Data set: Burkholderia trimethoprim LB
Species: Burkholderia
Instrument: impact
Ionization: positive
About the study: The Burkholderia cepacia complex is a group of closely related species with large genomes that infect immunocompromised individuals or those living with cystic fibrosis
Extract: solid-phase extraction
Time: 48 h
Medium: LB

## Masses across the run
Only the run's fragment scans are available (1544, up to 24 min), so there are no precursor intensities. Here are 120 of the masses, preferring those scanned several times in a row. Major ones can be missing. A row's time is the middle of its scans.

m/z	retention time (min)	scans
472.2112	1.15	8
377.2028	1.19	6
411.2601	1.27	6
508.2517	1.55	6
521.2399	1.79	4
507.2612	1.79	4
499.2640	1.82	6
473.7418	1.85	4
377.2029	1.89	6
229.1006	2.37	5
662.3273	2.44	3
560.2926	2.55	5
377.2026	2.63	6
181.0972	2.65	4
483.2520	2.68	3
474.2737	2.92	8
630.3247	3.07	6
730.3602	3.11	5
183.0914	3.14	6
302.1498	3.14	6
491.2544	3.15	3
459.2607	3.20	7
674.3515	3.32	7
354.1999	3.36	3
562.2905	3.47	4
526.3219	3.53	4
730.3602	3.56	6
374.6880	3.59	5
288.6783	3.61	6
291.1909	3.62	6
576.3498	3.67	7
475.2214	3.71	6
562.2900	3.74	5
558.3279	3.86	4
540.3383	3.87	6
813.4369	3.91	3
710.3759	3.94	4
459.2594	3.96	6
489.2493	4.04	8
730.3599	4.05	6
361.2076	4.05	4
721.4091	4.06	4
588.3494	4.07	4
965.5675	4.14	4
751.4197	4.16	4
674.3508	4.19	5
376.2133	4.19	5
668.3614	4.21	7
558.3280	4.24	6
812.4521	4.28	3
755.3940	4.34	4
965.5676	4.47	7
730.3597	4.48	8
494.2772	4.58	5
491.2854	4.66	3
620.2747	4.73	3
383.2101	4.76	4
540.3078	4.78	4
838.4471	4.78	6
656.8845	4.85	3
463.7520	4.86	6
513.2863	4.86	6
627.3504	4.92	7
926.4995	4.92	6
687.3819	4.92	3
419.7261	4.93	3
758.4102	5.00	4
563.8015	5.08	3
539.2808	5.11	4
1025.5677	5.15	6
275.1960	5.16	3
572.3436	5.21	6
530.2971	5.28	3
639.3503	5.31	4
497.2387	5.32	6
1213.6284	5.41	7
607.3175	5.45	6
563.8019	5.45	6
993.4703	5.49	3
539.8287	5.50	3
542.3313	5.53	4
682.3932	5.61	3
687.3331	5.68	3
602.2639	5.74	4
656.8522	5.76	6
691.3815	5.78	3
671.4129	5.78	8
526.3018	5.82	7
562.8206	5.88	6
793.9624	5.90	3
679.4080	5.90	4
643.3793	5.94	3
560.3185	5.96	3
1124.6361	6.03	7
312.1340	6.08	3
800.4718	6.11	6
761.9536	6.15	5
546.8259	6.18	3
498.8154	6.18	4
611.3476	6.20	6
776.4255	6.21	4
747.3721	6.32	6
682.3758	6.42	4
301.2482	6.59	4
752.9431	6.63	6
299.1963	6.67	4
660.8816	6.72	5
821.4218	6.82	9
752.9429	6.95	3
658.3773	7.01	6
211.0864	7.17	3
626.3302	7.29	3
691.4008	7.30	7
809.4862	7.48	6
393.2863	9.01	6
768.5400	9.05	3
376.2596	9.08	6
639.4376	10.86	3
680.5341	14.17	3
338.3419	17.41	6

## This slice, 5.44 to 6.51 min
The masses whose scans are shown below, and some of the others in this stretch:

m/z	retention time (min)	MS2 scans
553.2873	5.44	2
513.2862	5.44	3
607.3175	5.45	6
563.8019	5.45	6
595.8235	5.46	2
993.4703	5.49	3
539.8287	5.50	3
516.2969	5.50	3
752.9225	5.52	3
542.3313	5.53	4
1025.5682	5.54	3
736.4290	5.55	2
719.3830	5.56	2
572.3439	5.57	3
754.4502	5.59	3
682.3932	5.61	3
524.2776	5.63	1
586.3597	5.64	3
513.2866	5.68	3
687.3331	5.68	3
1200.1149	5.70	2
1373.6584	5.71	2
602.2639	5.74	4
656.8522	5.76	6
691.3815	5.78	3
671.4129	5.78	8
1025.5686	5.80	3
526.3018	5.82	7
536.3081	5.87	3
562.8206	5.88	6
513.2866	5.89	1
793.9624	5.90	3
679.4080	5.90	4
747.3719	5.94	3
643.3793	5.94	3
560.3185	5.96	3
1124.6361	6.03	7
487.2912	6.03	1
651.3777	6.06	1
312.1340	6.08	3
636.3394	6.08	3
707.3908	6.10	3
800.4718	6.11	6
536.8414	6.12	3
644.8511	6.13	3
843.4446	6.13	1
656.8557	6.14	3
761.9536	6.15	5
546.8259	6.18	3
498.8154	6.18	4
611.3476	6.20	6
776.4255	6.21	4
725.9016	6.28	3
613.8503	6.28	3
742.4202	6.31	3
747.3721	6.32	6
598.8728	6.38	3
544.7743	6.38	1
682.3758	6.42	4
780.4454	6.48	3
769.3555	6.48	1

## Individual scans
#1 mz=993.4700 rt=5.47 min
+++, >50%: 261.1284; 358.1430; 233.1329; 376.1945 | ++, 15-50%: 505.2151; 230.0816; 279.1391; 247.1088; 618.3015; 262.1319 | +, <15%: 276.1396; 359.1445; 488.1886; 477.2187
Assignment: Tentative composition C47H65N10O14+. Estimated probability 0.56.
Assigned peaks: m/z 230.0816 C13H12NO3+; m/z 233.1329 C18H17+; m/z 247.1088 C13H15N2O3+; m/z 261.1284 C19H17O+; m/z 279.1391 C19H19O2+; m/z 376.1945 C13H26N7O6+

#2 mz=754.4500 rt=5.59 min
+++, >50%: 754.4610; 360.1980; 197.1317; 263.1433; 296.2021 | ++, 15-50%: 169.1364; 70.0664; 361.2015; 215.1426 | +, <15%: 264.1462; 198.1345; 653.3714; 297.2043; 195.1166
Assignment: Ion C39H60N7O8+, likely [M+H]+ of C39H59N7O8; structure open. Estimated probability 0.91. Likely class: Polypeptides.
Structure candidates for C39H59N7O8 [M+H]+, most likely first: CC(C)C(N)C(=O)N1CCCC1C(=O)NC(C(=O)NC(C(=O)N1CCCC1C(=O)N1CCCC1C(=O)NC(Cc1ccccc1)C(=O)O)C(C)C)C(C)C (in silico) (0.12); none of these (0.88)
Assigned peaks: m/z 195.1166 C15H15+; m/z 197.1317 C15H17+; m/z 215.1426 C15H19O+; m/z 263.1433 C19H19O+; m/z 296.2021 C20H26NO+; m/z 360.1980 C13H26N7O5+

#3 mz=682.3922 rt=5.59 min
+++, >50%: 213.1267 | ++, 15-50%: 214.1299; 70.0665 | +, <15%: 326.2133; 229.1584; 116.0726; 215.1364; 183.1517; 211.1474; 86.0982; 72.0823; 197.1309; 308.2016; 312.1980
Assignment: Tentative composition C35H52N7O7+. Another ion of the same compound would help confirm this. Estimated probability 0.60.
Assigned peaks: m/z 211.1474 C16H19+; m/z 213.1267 C15H17O+; m/z 229.1584 C16H21O+

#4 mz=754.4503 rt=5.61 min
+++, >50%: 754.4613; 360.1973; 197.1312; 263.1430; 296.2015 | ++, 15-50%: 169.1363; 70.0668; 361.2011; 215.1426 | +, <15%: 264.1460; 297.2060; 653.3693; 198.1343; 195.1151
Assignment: Ion C39H60N7O8+, likely [M+H]+ of C39H59N7O8; structure open. Estimated probability 0.91. Likely class: Polypeptides.
Structure candidates for C39H59N7O8 [M+H]+, most likely first: CC(C)C(N)C(=O)N1CCCC1C(=O)NC(C(=O)NC(C(=O)N1CCCC1C(=O)N1CCCC1C(=O)NC(Cc1ccccc1)C(=O)O)C(C)C)C(C)C (in silico) (0.12); none of these (0.88)
Assigned peaks: m/z 215.1426 C15H19O+; m/z 263.1430 C19H19O+; m/z 296.2015 C20H26NO+; m/z 360.1973 C24H26NO2+

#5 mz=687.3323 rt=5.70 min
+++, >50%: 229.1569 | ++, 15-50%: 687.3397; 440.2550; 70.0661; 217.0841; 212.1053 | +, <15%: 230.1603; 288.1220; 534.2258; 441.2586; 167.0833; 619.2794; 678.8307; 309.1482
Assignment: Best formula C35H40F2N10O3 as [M+H]+; not identified further.
Assigned peaks: m/z 70.0661 C4H8N+; m/z 167.0833 C5H12FN2O3+; m/z 212.1053 C7H11FN7+; m/z 229.1569 C9H18FN6+; m/z 288.1220 C9H15FN7O3+; m/z 440.2550 C26H30N7+; m/z 534.2258 C30H28N7O3+ (loss of C5H13F2N3); m/z 687.3397 C35H41F2N10O3+ precursor

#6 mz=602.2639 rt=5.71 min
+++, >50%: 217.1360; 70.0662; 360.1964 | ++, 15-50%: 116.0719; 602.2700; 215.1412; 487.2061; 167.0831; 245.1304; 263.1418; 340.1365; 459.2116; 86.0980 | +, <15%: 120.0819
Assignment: Ion C29H40N5O7S+, likely [M+H]+ of C29H39N5O7S; structure open. Estimated probability 0.97. Likely class: Polypeptides.
Structure candidates for C29H39N5O7S [M+H]+, most likely first: CSCCC(NC(=O)C1CCC(=O)N1)C(=O)N1CCCC1C(=O)NC(Cc1ccccc1)C(=O)N1CCCC1C(=O)O (in silico) (0.17); none of these (0.83)
Assigned peaks: m/z 215.1412 C13H17N3+•; m/z 340.1365 C20H22NO2S+; m/z 487.2061 C23H29N5O7+•; m/z 602.2700 C29H40N5O7S+ precursor

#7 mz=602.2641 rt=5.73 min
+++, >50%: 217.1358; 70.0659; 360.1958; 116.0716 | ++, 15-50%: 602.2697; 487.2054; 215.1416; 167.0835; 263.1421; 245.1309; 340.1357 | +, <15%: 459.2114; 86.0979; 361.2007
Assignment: Ion C29H40N5O7S+, likely [M+H]+ of C29H39N5O7S; structure open. Estimated probability 0.98.
Structure candidates for C29H39N5O7S [M+H]+, most likely first: CSCCC(NC(=O)C1CCC(=O)N1)C(=O)N1CCCC1C(=O)NC(Cc1ccccc1)C(=O)N1CCCC1C(=O)O (in silico) (0.17); none of these (0.83)
Assigned peaks: m/z 70.0659 C4H8N+; m/z 116.0716 C5H10NO2+; m/z 215.1416 C13H17N3+•; m/z 602.2697 C29H40N5O7S+ precursor

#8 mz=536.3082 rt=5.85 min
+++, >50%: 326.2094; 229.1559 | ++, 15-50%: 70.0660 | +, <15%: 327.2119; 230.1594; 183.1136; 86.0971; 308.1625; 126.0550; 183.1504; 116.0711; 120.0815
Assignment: Ion C26H42N5O7+, likely [M+H]+ of C26H41N5O7; structure open. Estimated probability 0.99.
Structure candidates for C26H41N5O7 [M+H]+, most likely first: CC(C)CC(NC(=O)C1CCCN1C(=O)C1CCCN1C(=O)C(NC(=O)C1CCC(=O)N1)C(C)C)C(=O)O (in silico) (0.08); CCC(C)C(NC(=O)C1CCCN1C(=O)C1CCCN1C(=O)C(NC(=O)C1CCC(=O)N1)C(C)C)C(=O)O (in silico) (0.05); none of these (0.87)
Assigned peaks: m/z 70.0660 C4H8N+; m/z 86.0971 C5H12N+; m/z 126.0550 C6H8NO2+; m/z 183.1136 C9H15N2O2+

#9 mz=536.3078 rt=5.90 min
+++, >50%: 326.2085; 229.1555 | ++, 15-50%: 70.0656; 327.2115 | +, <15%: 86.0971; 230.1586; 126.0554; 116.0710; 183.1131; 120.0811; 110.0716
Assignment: Ion C26H42N5O7+, likely [M+H]+ of C26H41N5O7; structure open. Estimated probability 0.99.
Structure candidates for C26H41N5O7 [M+H]+, most likely first: CC(C)CC(NC(=O)C1CCCN1C(=O)C1CCCN1C(=O)C(NC(=O)C1CCC(=O)N1)C(C)C)C(=O)O (in silico) (0.08); CCC(C)C(NC(=O)C1CCCN1C(=O)C1CCCN1C(=O)C(NC(=O)C1CCC(=O)N1)C(C)C)C(=O)O (in silico) (0.05); none of these (0.87)
Assigned peaks: m/z 70.0656 C4H8N+; m/z 86.0971 C5H12N+; m/z 116.0710 C5H10NO2+; m/z 120.0811 C8H10N+; m/z 126.0554 C6H8NO2+; m/z 183.1131 C9H15N2O2+; m/z 229.1555 C11H21N2O3+; m/z 326.2085 C16H28N3O4+

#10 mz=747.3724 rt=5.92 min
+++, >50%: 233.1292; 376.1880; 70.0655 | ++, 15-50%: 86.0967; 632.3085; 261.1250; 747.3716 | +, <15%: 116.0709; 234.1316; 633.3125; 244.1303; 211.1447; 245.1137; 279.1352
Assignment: Ion C39H51N6O9+, likely [M+H]+ of C39H50N6O9; structure open. Estimated probability 0.99. Likely class: Polypeptides.
Structure candidates for C39H50N6O9 [M+H]+, most likely first: CC(C)CC(NC(=O)C(Cc1ccccc1)NC(=O)C1CCC(=O)N1)C(=O)N1CCCC1C(=O)NC(Cc1ccc(O)cc1)C(=O)N1CCCC1C(=O)O (in silico) (0.16); none of these (0.84)
Assigned peaks: m/z 70.0655 C4H8N+; m/z 86.0967 C5H12N+; m/z 116.0709 C5H10NO2+; m/z 211.1447 C11H19N2O2+; m/z 233.1292 C13H17N2O2+; m/z 632.3085 C34H42N5O7+ (loss of C5H9NO2); m/z 747.3716 C39H51N6O9+ precursor

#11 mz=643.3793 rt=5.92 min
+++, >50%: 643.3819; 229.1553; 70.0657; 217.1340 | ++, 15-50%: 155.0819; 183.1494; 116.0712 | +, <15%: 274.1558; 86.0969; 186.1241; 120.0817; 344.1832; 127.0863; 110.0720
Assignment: Ion C33H51N6O7+, likely [M+H]+ of C33H50N6O7; structure open. Estimated probability 0.97.
Assigned peaks: m/z 70.0657 C4H8N+; m/z 86.0969 C5H12N+; m/z 110.0720 C5H8N3+; m/z 116.0712 C5H10NO2+; m/z 120.0817 C8H10N+; m/z 127.0863 C6H11N2O+; m/z 155.0819 C7H11N2O2+; m/z 183.1494 C10H19N2O+; m/z 186.1241 C8H16N3O2+; m/z 217.1340 C13H17N2O+; m/z 229.1553 C11H21N2O3+; m/z 274.1558 C15H20N3O2+; m/z 643.3819 C33H51N6O7+ precursor

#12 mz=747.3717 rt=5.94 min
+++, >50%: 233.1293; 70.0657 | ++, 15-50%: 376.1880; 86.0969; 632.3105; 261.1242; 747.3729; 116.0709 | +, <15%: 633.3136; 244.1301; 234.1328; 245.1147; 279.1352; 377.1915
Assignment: Ion C39H51N6O9+, likely [M+H]+ of C39H50N6O9; structure open. Estimated probability 0.99.
Structure candidates for C39H50N6O9 [M+H]+, most likely first: CC(C)CC(NC(=O)C(Cc1ccccc1)NC(=O)C1CCC(=O)N1)C(=O)N1CCCC1C(=O)NC(Cc1ccc(O)cc1)C(=O)N1CCCC1C(=O)O (in silico) (0.16); none of these (0.84)
Assigned peaks: m/z 70.0657 C4H8N+; m/z 86.0969 C5H12N+; m/z 116.0709 C5H10NO2+; m/z 233.1293 C13H17N2O2+; m/z 244.1301 C10H18N3O4+; m/z 245.1147 C11H13N6O+; m/z 261.1242 C14H17N2O3+; m/z 747.3729 C39H51N6O9+ precursor

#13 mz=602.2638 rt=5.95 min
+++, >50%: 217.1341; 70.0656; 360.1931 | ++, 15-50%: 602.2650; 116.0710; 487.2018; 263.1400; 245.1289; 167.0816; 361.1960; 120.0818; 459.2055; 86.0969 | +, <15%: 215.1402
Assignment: Ion C29H40N5O7S+, likely [M+H]+ of C29H39N5O7S; structure open. Estimated probability 0.98.
Structure candidates for C29H39N5O7S [M+H]+, most likely first: CSCCC(NC(=O)C1CCC(=O)N1)C(=O)N1CCCC1C(=O)NC(Cc1ccccc1)C(=O)N1CCCC1C(=O)O (in silico) (0.17); none of these (0.83)
Assigned peaks: m/z 70.0656 C4H8N+; m/z 86.0969 C5H12N+; m/z 116.0710 C5H10NO2+; m/z 120.0818 C8H10N+; m/z 167.0816 C8H11N2O2+; m/z 217.1341 C13H17N2O+; m/z 245.1289 C14H17N2O2+; m/z 263.1400 C14H19N2O3+; m/z 459.2055 C23H31N4O4S+ (loss of C6H9NO3); m/z 487.2018 C24H31N4O5S+ (loss of C5H9NO2); m/z 602.2650 C29H40N5O7S+ precursor

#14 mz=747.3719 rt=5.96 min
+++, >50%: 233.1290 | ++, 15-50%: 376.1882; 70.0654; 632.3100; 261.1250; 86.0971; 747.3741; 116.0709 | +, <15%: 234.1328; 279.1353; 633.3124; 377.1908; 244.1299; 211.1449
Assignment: Ion C39H51N6O9+, likely [M+H]+ of C39H50N6O9; structure open. Estimated probability 0.99.
Structure candidates for C39H50N6O9 [M+H]+, most likely first: CC(C)CC(NC(=O)C(Cc1ccccc1)NC(=O)C1CCC(=O)N1)C(=O)N1CCCC1C(=O)NC(Cc1ccc(O)cc1)C(=O)N1CCCC1C(=O)O (in silico) (0.16); none of these (0.84)
Assigned peaks: m/z 70.0654 C4H8N+; m/z 86.0971 C5H12N+; m/z 116.0709 C5H10NO2+; m/z 211.1449 C11H19N2O2+; m/z 233.1290 C13H17N2O2+; m/z 244.1299 C10H18N3O4+; m/z 279.1353 C15H15N6+; m/z 747.3741 C39H51N6O9+ precursor

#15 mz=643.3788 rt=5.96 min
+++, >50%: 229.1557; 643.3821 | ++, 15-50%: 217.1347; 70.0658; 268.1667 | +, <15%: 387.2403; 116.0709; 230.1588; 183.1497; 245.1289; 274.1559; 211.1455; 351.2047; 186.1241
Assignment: Ion C33H51N6O7+, likely [M+H]+ of C33H50N6O7; structure open. Estimated probability 0.96.
Assigned peaks: m/z 70.0658 C4H8N+; m/z 116.0709 C5H10NO2+; m/z 183.1497 C10H19N2O+; m/z 186.1241 C8H16N3O2+; m/z 217.1347 C13H17N2O+; m/z 229.1557 C11H21N2O3+; m/z 245.1289 C14H17N2O2+; m/z 274.1559 C15H20N3O2+; m/z 387.2403 C21H31N4O3+; m/z 643.3821 C33H51N6O7+ precursor

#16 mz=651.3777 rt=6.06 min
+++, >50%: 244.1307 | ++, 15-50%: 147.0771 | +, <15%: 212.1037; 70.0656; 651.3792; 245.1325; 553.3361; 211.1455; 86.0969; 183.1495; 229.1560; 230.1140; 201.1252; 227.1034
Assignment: Fragments with one fitting formula: 147.0771 C5H11N2O3+, 86.0969 C5H12N+, 70.0656 C4H8N+.

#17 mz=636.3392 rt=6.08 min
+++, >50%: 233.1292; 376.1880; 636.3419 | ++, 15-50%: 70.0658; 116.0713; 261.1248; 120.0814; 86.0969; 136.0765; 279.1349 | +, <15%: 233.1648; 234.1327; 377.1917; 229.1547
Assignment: Ion C34H46N5O7+, likely [M+H]+ of C34H45N5O7; structure open. Estimated probability 0.98.
Structure candidates for C34H45N5O7 [M+H]+, most likely first: CCC(C)C(NC(=O)C(N)Cc1ccccc1)C(=O)N1CCCC1C(=O)NC(Cc1ccc(O)cc1)C(=O)N1CCCC1C(=O)O (in silico) (0.07); CC(C)CC(NC(=O)C(N)Cc1ccccc1)C(=O)N1CCCC1C(=O)NC(Cc1ccc(O)cc1)C(=O)N1CCCC1C(=O)O (in silico) (0.03); none of these (0.90)
Assigned peaks: m/z 70.0658 C4H8N+; m/z 86.0969 C5H12N+; m/z 116.0713 C5H10NO2+; m/z 120.0814 C8H10N+; m/z 136.0765 C8H10NO+; m/z 229.1547 C11H21N2O3+; m/z 233.1292 C13H17N2O2+; m/z 233.1648 C14H21N2O+; m/z 279.1349 C14H19N2O4+; m/z 636.3419 C34H46N5O7+ precursor

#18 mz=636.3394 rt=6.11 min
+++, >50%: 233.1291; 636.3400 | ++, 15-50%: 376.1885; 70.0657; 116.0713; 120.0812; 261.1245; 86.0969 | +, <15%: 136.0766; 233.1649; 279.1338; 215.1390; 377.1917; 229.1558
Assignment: Ion C34H46N5O7+, likely [M+H]+ of C34H45N5O7; structure open. Estimated probability 0.97.
Structure candidates for C34H45N5O7 [M+H]+, most likely first: CCC(C)C(NC(=O)C(N)Cc1ccccc1)C(=O)N1CCCC1C(=O)NC(Cc1ccc(O)cc1)C(=O)N1CCCC1C(=O)O (in silico) (0.07); CC(C)CC(NC(=O)C(N)Cc1ccccc1)C(=O)N1CCCC1C(=O)NC(Cc1ccc(O)cc1)C(=O)N1CCCC1C(=O)O (in silico) (0.03); none of these (0.90)
Assigned peaks: m/z 70.0657 C4H8N+; m/z 86.0969 C5H12N+; m/z 116.0713 C5H10NO2+; m/z 120.0812 C8H10N+; m/z 136.0766 C8H10NO+; m/z 215.1390 C10H19N2O3+; m/z 229.1558 C11H21N2O3+; m/z 233.1291 C13H17N2O2+; m/z 233.1649 C14H21N2O+; m/z 261.1245 C14H17N2O3+; m/z 279.1338 C14H19N2O4+; m/z 636.3400 C34H46N5O7+ precursor

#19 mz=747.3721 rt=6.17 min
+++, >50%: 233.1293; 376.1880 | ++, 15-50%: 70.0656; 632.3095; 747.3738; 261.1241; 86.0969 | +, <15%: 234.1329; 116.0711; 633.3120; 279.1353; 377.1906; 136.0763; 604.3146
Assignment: Ion C39H51N6O9+, likely [M+H]+ of C39H50N6O9; structure open. Estimated probability 0.99.
Structure candidates for C39H50N6O9 [M+H]+, most likely first: CC(C)CC(NC(=O)C(Cc1ccccc1)NC(=O)C1CCC(=O)N1)C(=O)N1CCCC1C(=O)NC(Cc1ccc(O)cc1)C(=O)N1CCCC1C(=O)O (in silico) (0.16); none of these (0.84)
Assigned peaks: m/z 70.0656 C4H8N+; m/z 86.0969 C5H12N+; m/z 116.0711 C5H10NO2+; m/z 136.0763 C8H10NO+; m/z 233.1293 C13H17N2O2+; m/z 261.1241 C14H17N2O3+; m/z 604.3146 C33H42N5O6+ (loss of C6H9NO3); m/z 632.3095 C34H42N5O7+ (loss of C5H9NO2); m/z 747.3738 C39H51N6O9+ precursor

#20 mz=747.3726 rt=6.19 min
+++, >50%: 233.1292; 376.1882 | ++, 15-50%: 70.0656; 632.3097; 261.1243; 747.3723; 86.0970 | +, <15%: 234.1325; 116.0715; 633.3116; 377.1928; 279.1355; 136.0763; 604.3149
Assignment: Ion C39H51N6O9+, likely [M+H]+ of C39H50N6O9; structure open. Estimated probability 0.99. Likely class: Polypeptides.
Structure candidates for C39H50N6O9 [M+H]+, most likely first: CC(C)CC(NC(=O)C(Cc1ccccc1)NC(=O)C1CCC(=O)N1)C(=O)N1CCCC1C(=O)NC(Cc1ccc(O)cc1)C(=O)N1CCCC1C(=O)O (in silico) (0.16); none of these (0.84)
Assigned peaks: m/z 70.0656 C4H8N+; m/z 86.0970 C5H12N+; m/z 116.0715 C5H10NO2+; m/z 136.0763 C8H10NO+; m/z 233.1292 C13H17N2O2+; m/z 261.1243 C14H17N2O3+; m/z 279.1355 C15H15N6+; m/z 747.3723 C39H51N6O9+ precursor

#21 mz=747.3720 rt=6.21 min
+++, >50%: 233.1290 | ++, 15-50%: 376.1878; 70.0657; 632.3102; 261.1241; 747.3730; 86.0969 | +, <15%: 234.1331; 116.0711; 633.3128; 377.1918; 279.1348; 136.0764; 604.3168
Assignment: Ion C39H51N6O9+, likely [M+H]+ of C39H50N6O9; structure open. Estimated probability 0.99. Likely class: Polypeptides.
Structure candidates for C39H50N6O9 [M+H]+, most likely first: CC(C)CC(NC(=O)C(Cc1ccccc1)NC(=O)C1CCC(=O)N1)C(=O)N1CCCC1C(=O)NC(Cc1ccc(O)cc1)C(=O)N1CCCC1C(=O)O (in silico) (0.16); none of these (0.84)
Assigned peaks: m/z 70.0657 C4H8N+; m/z 86.0969 C5H12N+; m/z 116.0711 C5H10NO2+; m/z 136.0764 C8H10NO+; m/z 233.1290 C13H17N2O2+; m/z 261.1241 C14H17N2O3+; m/z 376.1878 C19H26N3O5+; m/z 604.3168 C38H42N3O4+; m/z 747.3730 C39H51N6O9+ precursor

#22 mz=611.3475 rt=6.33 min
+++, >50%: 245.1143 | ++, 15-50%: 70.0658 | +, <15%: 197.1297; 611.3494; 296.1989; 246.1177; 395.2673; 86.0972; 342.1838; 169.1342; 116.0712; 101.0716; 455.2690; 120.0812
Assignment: Fragments with one fitting formula: 169.1342 C9H17N2O+, 116.0712 C5H10NO2+, 70.0658 C4H8N+.

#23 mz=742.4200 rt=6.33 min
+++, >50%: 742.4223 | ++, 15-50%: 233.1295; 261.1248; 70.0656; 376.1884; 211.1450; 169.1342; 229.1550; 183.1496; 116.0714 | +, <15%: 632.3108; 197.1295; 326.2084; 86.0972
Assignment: Fragments with one fitting formula: 169.1342 C9H17N2O+, 70.0656 C4H8N+.

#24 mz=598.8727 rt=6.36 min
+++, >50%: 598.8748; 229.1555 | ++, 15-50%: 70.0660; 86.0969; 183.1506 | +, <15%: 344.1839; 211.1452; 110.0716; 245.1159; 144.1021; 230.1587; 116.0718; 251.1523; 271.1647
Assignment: Fragments with one fitting formula: 144.1021 C7H14NO2+, 110.0716 C5H8N3+, 86.0969 C5H12N+.

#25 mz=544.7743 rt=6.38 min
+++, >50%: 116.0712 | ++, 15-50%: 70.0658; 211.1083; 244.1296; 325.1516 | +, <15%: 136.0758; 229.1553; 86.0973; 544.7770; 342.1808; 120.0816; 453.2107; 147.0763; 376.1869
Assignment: Fragments with one fitting formula: 147.0763 C5H11N2O3+, 136.0758 C8H10NO+, 116.0712 C5H10NO2+.

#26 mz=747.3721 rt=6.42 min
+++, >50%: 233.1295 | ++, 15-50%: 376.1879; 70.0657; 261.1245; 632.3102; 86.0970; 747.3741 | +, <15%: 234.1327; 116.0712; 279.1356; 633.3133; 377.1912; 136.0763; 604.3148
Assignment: Ion C39H51N6O9+, likely [M+H]+ of C39H50N6O9; structure open. Estimated probability 0.99.
Structure candidates for C39H50N6O9 [M+H]+, most likely first: CC(C)CC(NC(=O)C(Cc1ccccc1)NC(=O)C1CCC(=O)N1)C(=O)N1CCCC1C(=O)NC(Cc1ccc(O)cc1)C(=O)N1CCCC1C(=O)O (in silico) (0.16); none of these (0.84)
Assigned peaks: m/z 70.0657 C4H8N+; m/z 86.0970 C5H12N+; m/z 116.0712 C5H10NO2+; m/z 136.0763 C8H10NO+; m/z 233.1295 C13H17N2O2+; m/z 261.1245 C14H17N2O3+; m/z 279.1356 C15H15N6+; m/z 376.1879 C19H26N3O5+; m/z 747.3741 C39H51N6O9+ precursor

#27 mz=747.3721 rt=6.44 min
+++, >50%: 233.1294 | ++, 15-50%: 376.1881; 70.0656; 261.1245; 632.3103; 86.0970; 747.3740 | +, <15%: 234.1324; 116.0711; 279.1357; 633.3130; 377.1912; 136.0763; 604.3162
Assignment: Ion C39H51N6O9+, likely [M+H]+ of C39H50N6O9; structure open. Estimated probability 0.99.
Structure candidates for C39H50N6O9 [M+H]+, most likely first: CC(C)CC(NC(=O)C(Cc1ccccc1)NC(=O)C1CCC(=O)N1)C(=O)N1CCCC1C(=O)NC(Cc1ccc(O)cc1)C(=O)N1CCCC1C(=O)O (in silico) (0.16); none of these (0.84)
Assigned peaks: m/z 70.0656 C4H8N+; m/z 86.0970 C5H12N+; m/z 116.0711 C5H10NO2+; m/z 136.0763 C8H10NO+; m/z 233.1294 C13H17N2O2+; m/z 261.1245 C14H17N2O3+; m/z 279.1357 C15H15N6+; m/z 604.3162 C38H42N3O4+; m/z 747.3740 C39H51N6O9+ precursor

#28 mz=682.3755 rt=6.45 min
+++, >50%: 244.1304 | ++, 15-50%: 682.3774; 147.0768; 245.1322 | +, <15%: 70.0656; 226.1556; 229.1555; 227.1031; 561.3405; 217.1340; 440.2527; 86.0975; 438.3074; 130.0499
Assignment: Fragments with one fitting formula: 147.0768 C5H11N2O3+, 70.0656 C4H8N+.

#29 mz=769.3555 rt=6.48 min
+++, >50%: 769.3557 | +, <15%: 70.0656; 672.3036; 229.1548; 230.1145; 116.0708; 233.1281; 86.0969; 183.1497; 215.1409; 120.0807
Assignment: Ion C39H50N6NaO9+, likely [M+Na]+ of C39H50N6O9; structure open. Another ion of the same compound would help confirm this. Estimated probability 0.85.
Assigned peaks: m/z 70.0656 C4H8N+; m/z 86.0969 C5H12N+; m/z 116.0708 C5H10NO2+; m/z 120.0807 C8H10N+; m/z 183.1497 C10H19N2O+; m/z 215.1409 C13H20NaO+; m/z 229.1548 C11H21N2O3+; m/z 233.1281 C13H17N2O2+; m/z 672.3036 C36H42N5O8+ (loss of C3H8NNaO); m/z 769.3557 C39H50N6NaO9+ precursor

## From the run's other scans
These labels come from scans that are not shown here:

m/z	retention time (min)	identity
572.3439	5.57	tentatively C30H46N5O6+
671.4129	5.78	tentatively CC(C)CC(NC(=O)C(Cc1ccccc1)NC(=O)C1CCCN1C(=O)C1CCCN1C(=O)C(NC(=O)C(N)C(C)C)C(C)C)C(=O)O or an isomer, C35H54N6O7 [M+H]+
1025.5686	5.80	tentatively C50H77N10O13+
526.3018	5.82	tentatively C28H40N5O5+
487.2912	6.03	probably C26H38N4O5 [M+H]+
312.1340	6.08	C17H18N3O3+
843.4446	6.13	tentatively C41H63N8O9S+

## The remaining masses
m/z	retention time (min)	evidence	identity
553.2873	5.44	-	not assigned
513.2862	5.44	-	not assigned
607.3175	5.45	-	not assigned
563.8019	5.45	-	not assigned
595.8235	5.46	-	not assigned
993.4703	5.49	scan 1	tentatively C47H65N10O14+
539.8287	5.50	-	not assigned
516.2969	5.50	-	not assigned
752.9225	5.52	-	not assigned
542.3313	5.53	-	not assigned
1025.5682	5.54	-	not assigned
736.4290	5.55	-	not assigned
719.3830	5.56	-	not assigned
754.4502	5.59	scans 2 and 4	probably C39H59N7O8 [M+H]+
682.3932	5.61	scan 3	tentatively C35H52N7O7+
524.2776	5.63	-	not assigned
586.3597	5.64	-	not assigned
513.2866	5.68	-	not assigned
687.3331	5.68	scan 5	probably C35H40F2N10O3 [M+H]+
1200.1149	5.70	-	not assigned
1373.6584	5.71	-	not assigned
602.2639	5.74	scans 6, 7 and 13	probably C29H39N5O7S [M+H]+
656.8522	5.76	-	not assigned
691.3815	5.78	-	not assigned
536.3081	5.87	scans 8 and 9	probably C26H41N5O7 [M+H]+
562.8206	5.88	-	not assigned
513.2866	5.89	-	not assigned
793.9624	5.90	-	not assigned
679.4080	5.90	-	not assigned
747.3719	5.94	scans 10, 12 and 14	probably C39H50N6O9 [M+H]+
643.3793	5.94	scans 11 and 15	probably C33H50N6O7 [M+H]+
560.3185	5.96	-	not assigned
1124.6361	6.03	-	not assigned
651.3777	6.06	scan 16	not assigned
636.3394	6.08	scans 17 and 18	probably C34H45N5O7 [M+H]+
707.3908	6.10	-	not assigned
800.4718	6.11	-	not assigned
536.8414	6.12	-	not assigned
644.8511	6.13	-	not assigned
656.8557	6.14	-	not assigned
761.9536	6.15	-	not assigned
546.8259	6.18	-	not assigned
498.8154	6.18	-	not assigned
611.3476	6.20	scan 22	not assigned
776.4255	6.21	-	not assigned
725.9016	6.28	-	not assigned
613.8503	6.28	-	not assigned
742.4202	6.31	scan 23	not assigned
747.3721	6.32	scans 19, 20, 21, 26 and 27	probably C39H50N6O9 [M+H]+
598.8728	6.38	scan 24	not assigned
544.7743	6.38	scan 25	not assigned
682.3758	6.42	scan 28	not assigned
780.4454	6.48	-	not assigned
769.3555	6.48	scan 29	probably C39H50N6O9 [M+Na]+